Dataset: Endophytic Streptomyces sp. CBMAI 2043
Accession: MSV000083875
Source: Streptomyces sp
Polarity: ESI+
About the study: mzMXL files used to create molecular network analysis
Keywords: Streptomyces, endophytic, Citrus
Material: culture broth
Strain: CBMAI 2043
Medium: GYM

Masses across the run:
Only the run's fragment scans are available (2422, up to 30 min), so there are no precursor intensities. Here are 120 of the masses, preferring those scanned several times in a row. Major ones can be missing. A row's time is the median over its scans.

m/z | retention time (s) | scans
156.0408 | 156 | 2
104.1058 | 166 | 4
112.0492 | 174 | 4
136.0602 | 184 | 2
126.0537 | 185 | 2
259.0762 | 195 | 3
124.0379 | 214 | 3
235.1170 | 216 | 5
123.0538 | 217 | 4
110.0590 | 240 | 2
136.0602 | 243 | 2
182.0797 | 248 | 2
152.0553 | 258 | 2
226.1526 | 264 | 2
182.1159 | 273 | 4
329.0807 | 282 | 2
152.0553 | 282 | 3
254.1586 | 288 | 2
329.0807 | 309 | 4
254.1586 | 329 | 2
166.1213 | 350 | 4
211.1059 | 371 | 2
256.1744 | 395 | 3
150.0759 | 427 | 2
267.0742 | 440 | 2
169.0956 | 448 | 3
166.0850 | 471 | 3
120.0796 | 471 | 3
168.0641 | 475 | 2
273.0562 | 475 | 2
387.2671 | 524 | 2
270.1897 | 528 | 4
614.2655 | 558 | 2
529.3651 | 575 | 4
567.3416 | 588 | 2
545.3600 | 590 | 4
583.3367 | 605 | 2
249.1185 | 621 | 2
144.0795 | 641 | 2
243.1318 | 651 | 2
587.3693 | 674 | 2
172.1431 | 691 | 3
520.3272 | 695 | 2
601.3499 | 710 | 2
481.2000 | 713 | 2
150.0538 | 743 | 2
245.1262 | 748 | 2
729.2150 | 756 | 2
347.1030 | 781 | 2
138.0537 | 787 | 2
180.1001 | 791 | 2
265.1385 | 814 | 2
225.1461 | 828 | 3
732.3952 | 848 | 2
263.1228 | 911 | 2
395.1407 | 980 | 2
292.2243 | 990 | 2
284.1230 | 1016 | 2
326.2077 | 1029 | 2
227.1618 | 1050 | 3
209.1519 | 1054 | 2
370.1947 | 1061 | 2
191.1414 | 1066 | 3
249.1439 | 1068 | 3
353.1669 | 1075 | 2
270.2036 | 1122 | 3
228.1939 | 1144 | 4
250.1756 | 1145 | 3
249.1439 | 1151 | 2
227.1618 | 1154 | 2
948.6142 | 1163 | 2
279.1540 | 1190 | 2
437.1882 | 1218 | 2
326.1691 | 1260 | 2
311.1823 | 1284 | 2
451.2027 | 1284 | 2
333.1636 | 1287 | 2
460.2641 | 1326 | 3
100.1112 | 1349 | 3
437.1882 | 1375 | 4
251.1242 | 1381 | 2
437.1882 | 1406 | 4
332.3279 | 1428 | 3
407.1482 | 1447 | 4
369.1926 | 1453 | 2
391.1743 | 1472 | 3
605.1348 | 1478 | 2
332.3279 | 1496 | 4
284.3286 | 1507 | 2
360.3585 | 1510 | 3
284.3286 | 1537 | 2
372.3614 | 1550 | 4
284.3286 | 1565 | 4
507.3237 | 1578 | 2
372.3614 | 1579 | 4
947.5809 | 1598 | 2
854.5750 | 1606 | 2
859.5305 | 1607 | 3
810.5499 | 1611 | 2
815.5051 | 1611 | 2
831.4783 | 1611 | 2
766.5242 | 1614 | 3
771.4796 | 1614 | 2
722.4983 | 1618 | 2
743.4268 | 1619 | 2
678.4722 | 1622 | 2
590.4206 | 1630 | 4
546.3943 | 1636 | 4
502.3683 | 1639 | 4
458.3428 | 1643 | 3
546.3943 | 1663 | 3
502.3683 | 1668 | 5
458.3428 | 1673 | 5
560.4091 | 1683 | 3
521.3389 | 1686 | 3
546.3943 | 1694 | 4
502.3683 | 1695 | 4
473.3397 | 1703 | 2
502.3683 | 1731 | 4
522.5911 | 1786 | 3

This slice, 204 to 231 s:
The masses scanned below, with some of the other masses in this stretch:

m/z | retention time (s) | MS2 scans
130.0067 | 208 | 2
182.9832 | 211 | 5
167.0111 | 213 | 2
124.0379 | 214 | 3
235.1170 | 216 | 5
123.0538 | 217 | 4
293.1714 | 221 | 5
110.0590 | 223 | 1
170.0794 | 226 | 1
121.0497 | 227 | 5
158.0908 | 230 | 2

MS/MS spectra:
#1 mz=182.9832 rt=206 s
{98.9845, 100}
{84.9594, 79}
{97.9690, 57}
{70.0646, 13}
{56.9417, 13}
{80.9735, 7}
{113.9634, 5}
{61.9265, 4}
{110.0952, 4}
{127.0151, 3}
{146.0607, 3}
Reads as inorganic or metal-containing ion.

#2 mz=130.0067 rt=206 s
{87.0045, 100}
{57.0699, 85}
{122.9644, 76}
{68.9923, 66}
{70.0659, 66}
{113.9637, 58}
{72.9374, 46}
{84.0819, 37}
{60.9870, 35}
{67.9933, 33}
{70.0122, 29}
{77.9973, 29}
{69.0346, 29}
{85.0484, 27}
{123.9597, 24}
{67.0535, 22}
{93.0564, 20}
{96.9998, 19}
Probably not a sample metabolite as such: iron adduct ion, FeC4H10O+. A better scan would help confirm this.

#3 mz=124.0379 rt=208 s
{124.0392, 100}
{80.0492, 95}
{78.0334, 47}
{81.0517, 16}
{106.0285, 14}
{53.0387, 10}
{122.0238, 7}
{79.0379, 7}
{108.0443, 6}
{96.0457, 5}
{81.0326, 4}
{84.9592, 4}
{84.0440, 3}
Level 2: nicotinic acid | C6H5NO2 | [M+H]+ | O=C(O)c1cccnc1 Ambiguous: Isonicotinic acid (O=C(O)c1ccncc1) fits too. Belongs to Pyridines and derivatives.
Fragment ions: 53.0387 C4H5+; 78.0334 C5H4N+; 80.0492 C5H6N+; 106.0285 C6H4NO+; 124.0392 C6H6NO2+ (precursor)

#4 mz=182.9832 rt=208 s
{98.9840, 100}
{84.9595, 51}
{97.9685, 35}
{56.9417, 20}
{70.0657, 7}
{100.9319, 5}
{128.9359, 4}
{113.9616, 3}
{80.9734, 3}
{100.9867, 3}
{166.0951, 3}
Reads as inorganic or metal-containing ion.

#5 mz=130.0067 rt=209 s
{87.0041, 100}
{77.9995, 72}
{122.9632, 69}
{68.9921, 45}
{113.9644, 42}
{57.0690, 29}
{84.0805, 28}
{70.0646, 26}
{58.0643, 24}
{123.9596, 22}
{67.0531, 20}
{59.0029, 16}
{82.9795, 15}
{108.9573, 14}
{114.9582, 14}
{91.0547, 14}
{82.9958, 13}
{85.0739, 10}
Probably not a sample metabolite as such: iron adduct ion, FeC4H10O+. A better scan would help confirm this.

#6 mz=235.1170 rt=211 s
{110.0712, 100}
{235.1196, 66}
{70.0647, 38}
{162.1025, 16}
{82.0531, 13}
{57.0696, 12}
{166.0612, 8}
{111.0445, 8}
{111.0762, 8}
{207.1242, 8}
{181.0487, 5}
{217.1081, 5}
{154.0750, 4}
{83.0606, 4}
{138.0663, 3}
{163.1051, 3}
Ion formula C11H15N4O2+; adduct and structure open. Likely class: Carboxylic acids and derivatives.
Fragment ions: 57.0696 C4H9+; 70.0647 C4H8N+; 83.0606 C4H7N2+; 110.0712 C5H8N3+; 111.0445 C6H7O2+; 162.1025 C9H12N3+; 166.0612 C7H8N3O2+; 207.1242 C10H15N4O+; 217.1081 C11H13N4O+; 235.1196 C11H15N4O2+ (precursor)

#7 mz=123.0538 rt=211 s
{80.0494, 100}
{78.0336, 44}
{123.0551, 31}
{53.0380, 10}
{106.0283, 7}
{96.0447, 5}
Nicotinamide, C6H6N2O, [M+H]+, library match (level 2). SMILES c1ccncc1C(=N)O. (Organoheterocyclic compounds / Pyridines and derivatives).
Fragment ions: 53.0380 C4H5+; 78.0336 C5H4N+; 80.0494 C5H6N+; 96.0447 C5H6NO+; 106.0283 C6H4NO+; 123.0551 C6H7N2O+ (precursor)

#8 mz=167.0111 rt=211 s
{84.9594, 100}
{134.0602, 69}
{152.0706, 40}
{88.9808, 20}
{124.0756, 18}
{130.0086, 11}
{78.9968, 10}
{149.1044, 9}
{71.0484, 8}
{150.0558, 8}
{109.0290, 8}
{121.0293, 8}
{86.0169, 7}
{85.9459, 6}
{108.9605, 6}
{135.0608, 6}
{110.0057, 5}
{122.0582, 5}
Reads as inorganic or metal-containing ion. A better scan would help confirm this.

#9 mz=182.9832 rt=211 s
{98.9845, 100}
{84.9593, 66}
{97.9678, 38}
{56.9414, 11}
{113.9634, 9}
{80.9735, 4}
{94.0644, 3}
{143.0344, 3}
Reads as inorganic or metal-containing ion.

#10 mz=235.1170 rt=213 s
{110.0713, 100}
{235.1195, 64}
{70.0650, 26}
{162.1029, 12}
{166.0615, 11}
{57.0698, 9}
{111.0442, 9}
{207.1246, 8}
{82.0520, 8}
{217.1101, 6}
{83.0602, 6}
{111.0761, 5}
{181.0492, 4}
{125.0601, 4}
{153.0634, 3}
Ion formula C11H15N4O2+; adduct and structure open. Likely class: Carboxylic acids and derivatives.
Fragment ions: 57.0698 C4H9+; 70.0650 C4H8N+; 83.0602 C4H7N2+; 110.0713 C5H8N3+; 111.0442 C6H7O2+; 162.1029 C9H12N3+; 166.0615 C7H8N3O2+; 207.1246 C10H15N4O+; 235.1195 C11H15N4O2+ (precursor)

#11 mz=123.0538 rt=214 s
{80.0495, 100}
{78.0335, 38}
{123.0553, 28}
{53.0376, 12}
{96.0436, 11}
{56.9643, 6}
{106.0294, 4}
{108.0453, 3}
Neutral formula C6H6N2O ([M+H]+); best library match Nicotinamide, SMILES N=C(O)c1cccnc1. Class: Organoheterocyclic compounds / Pyridines and derivatives.
Fragment ions: 53.0376 C4H5+; 78.0335 C5H4N+; 80.0495 C5H6N+; 96.0436 C5H6NO+; 106.0294 C6H4NO+; 123.0553 C6H7N2O+ (precursor)

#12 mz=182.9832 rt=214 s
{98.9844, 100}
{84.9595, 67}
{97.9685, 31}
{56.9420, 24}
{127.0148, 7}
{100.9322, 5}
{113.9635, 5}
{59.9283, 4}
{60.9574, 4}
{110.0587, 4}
Reads as inorganic or metal-containing ion.

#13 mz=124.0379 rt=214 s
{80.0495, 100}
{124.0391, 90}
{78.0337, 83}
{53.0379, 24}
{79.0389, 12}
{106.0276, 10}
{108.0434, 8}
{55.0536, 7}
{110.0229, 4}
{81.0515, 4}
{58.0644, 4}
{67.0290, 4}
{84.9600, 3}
[M+H]+ of nicotinic acid (C6H5NO2); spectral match. O=C(O)c1cccnc1. Belongs to Organoheterocyclic compounds / Pyridines and derivatives.
Fragment ions: 53.0379 C4H5+; 78.0337 C5H4N+; 80.0495 C5H6N+; 124.0391 C6H6NO2+ (precursor)

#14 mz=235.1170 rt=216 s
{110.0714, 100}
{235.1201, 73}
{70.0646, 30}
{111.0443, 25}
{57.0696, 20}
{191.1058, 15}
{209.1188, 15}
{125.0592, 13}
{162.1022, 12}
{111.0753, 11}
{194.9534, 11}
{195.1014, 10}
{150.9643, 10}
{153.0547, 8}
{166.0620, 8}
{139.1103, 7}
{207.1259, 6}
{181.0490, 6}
[M+H]+ of C11H14N4O2: Cyclo(his-pro), O=C1C(Cc2cnc[nH]2)N=C(O)C2CCCN12. Likely class: Carboxylic acids and derivatives.
Fragment ions: 57.0696 C4H9+; 70.0646 C4H8N+ pyrrolinium (proline/pyrrolidine immonium); 110.0714 C5H8N3+ histidine immonium; 111.0443 C6H7O2+; 125.0592 C7H9O2+; 162.1022 C9H12N3+; 166.0620 C7H8N3O2+; 191.1058 C10H13N3O+•; 235.1201 C11H15N4O2+ (precursor)
Structure candidates for C11H14N4O2 [M+H]+, most likely first: Cyclo(his-pro), O=C1C(Cc2cnc[nH]2)N=C(O)C2CCCN12, p=1.00; none of these, p=0.00

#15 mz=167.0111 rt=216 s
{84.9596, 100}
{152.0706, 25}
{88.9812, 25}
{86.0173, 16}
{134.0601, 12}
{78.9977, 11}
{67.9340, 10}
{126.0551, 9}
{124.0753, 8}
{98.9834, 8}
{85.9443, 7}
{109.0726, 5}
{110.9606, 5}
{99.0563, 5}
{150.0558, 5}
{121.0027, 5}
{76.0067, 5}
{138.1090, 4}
Reads as inorganic or metal-containing ion.

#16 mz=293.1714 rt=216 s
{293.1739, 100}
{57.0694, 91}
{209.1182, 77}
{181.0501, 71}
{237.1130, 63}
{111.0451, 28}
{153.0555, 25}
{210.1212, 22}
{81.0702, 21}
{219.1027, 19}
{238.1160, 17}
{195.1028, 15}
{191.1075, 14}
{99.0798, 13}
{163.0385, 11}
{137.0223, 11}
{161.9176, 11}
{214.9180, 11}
Tentative composition C17H25O4+. A better scan would help confirm this.
Fragment ions: 57.0694 C4H9+; 81.0702 C6H9+; 99.0798 C6H11O+; 137.0223 C7H5O3+; 153.0555 C8H9O3+; 163.0385 C9H7O3+; 181.0501 C9H9O4+; 191.1075 C12H15O2+; 293.1739 C17H25O4+ (precursor)

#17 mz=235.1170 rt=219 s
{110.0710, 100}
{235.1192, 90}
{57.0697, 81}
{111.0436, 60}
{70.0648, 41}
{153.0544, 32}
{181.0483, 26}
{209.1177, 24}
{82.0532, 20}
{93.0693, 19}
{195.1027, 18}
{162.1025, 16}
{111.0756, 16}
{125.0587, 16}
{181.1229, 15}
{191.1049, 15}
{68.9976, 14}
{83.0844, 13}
[M+H]+ of C11H14N4O2: Cyclo(his-pro), O=C1C(Cc2cnc[nH]2)N=C(O)C2CCCN12. Likely class: Carboxylic acids and derivatives.
Fragment ions: 57.0697 C4H9+; 68.9976 C3HO2+; 70.0648 C4H8N+ pyrrolinium (proline/pyrrolidine immonium); 93.0693 C7H9+; 110.0710 C5H8N3+ histidine immonium; 111.0436 C6H7O2+; 125.0587 C7H9O2+; 162.1025 C9H12N3+; 191.1049 C10H13N3O+•; 235.1192 C11H15N4O2+ (precursor)
Structure candidates for C11H14N4O2 [M+H]+, most likely first: Cyclo(his-pro), O=C1C(Cc2cnc[nH]2)N=C(O)C2CCCN12, p=1.00; none of these, p=0.00

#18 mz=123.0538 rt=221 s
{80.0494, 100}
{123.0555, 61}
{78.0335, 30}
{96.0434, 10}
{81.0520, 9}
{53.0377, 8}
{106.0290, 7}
[M+H]+, C6H6N2O, N=C(O)c1cccnc1, Nicotinamide [level 2]. Compound class: Organoheterocyclic compounds / Pyridines and derivatives.
Fragment ions: 53.0377 C4H5+; 78.0335 C5H4N+; 80.0494 C5H6N+; 96.0434 C5H6NO+; 106.0290 C6H4NO+; 123.0555 C6H7N2O+ (precursor)

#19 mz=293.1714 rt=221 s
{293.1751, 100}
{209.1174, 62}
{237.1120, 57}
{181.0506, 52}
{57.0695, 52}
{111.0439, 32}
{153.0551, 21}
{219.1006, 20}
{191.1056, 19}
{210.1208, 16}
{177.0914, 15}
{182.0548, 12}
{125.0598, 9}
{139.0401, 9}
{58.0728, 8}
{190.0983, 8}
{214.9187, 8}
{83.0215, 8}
Ion formula C17H25O4+; adduct and structure open. A better scan would help confirm this.
Fragment ions: 57.0695 C4H9+; 111.0439 C6H7O2+; 125.0598 C7H9O2+; 153.0551 C8H9O3+; 177.0914 C11H13O2+; 190.0983 C12H14O2+•; 191.1056 C12H15O2+; 209.1174 C12H17O3+; 219.1006 C13H15O3+; 237.1120 C13H17O4+; 293.1751 C17H25O4+ (precursor)

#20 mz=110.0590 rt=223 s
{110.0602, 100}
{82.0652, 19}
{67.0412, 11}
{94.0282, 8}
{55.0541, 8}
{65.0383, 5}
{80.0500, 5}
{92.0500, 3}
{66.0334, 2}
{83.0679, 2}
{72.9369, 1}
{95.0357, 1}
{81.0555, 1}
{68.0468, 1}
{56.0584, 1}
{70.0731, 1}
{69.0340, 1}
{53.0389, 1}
Ion C6H8NO+, likely [M+H]+ of C6H7NO; structure open. Likely class: Pyridines and derivatives.
Fragment ions: 55.0541 C4H7+; 65.0383 C5H5+; 66.0334 C4H4N+; 80.0500 C5H6N+; 82.0652 C5H8N+; 92.0500 C6H6N+; 94.0282 C5H4NO+; 110.0602 C6H8NO+ (precursor)
Structure candidates for C6H7NO [M+H]+, most likely first: 3-Hydroxy-2-methylpyridine, Cc1ncccc1O, p=0.28; 6-Methyl-3-hydroxypyridine, Cc1ccc(O)cn1, p=0.04; none of these, p=0.68

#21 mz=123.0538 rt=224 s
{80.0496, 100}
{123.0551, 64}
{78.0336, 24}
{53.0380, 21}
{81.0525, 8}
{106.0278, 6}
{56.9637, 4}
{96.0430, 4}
Level 2: Nicotinamide | C6H6N2O | [M+H]+ | N=C(O)c1cccnc1. Compound class: Organoheterocyclic compounds > Pyridines and derivatives.
Fragment ions: 53.0380 C4H5+; 78.0336 C5H4N+; 80.0496 C5H6N+; 106.0278 C6H4NO+; 123.0551 C6H7N2O+ (precursor)

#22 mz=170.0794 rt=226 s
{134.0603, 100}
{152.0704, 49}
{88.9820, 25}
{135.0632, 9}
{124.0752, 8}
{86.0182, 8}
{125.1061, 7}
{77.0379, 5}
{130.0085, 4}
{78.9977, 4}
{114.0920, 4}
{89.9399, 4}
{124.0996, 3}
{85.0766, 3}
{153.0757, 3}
Tentatively pyridoxine, Cc1ncc(CO)c(CO)c1O (C8H11NO3, [M+H]+). A better scan would help confirm this.
Fragment ions: 77.0379 C6H5+; 124.0752 C7H10NO+; 134.0603 C8H8NO+; 152.0704 C8H10NO2+
Structure candidates for C8H11NO3 [M+H]+, most likely first: pyridoxine, Cc1ncc(CO)c(CO)c1O, p=0.53; 2,5-bis(hydroxymethyl)-4-methylpyridin-3-ol, Cc1c(CO)cnc(CO)c1O, p=0.04; none of these, p=0.43

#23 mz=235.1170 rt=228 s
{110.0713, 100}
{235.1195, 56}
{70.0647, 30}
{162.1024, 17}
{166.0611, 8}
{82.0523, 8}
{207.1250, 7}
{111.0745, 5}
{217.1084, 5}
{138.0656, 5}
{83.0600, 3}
[M+H]+, C11H14N4O2, O=C1NC(Cc2cnc[nH]2)C(=O)N2CCCC12, Cyclo(his-pro) [level 2]. (Organic acids and derivatives / Carboxylic acids and derivatives).
Fragment ions: 70.0647 C4H8N+; 83.0600 C4H7N2+; 110.0713 C5H8N3+; 138.0656 C6H8N3O+; 162.1024 C9H12N3+; 166.0611 C7H8N3O2+; 217.1084 C11H13N4O+; 235.1195 C11H15N4O2+ (precursor)

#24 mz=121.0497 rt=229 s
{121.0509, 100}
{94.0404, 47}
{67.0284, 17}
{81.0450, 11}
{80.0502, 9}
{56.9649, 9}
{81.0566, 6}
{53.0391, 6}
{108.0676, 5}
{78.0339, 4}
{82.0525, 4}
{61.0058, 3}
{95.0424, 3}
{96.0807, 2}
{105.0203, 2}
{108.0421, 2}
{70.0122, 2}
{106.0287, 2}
Tentatively Purine, c1ncc2nc[nH]c2n1 (C5H4N4, [M+H]+).
Fragment ions: 67.0284 C3H3N2+; 81.0450 C4H5N2+; 94.0404 C4H4N3+; 105.0203 C4HN4+; 121.0509 C5H5N4+ (precursor)
Structure candidates for C5H4N4 [M+H]+, most likely first: Purine, c1ncc2nc[nH]c2n1, p=0.67; 2,4,7,8-tetrazabicyclo[4.2.1]nona-1(8),2,4,6(9)-tetraene, C1=NC=Nc2cc1[nH]n2, p=0.03; none of these, p=0.30

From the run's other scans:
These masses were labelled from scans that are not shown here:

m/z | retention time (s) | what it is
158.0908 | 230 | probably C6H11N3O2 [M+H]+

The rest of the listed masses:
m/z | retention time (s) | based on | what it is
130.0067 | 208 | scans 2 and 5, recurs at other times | probably an iron adduct ion (perhaps background, or a peak's tail)
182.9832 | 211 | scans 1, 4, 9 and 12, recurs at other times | probably an inorganic or metal-containing ion (perhaps background, or a peak's tail)
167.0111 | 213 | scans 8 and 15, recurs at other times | probably an inorganic or metal-containing ion (perhaps background, or a peak's tail)
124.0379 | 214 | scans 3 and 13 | putatively nicotinic acid or an isomer, C6H5NO2 [M+H]+
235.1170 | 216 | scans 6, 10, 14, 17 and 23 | Cyclo(his-pro), C11H14N4O2 [M+H]+
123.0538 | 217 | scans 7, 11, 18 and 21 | putatively Nicotinamide, C6H6N2O [M+H]+
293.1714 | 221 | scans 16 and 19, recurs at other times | tentatively C17H25O4+ (perhaps background, or a peak's tail)
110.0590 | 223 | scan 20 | probably C6H7NO [M+H]+
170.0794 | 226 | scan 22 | tentatively pyridoxine, C8H11NO3 [M+H]+
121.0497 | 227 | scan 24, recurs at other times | tentatively Purine, C5H4N4 [M+H]+ (perhaps background, or a peak's tail)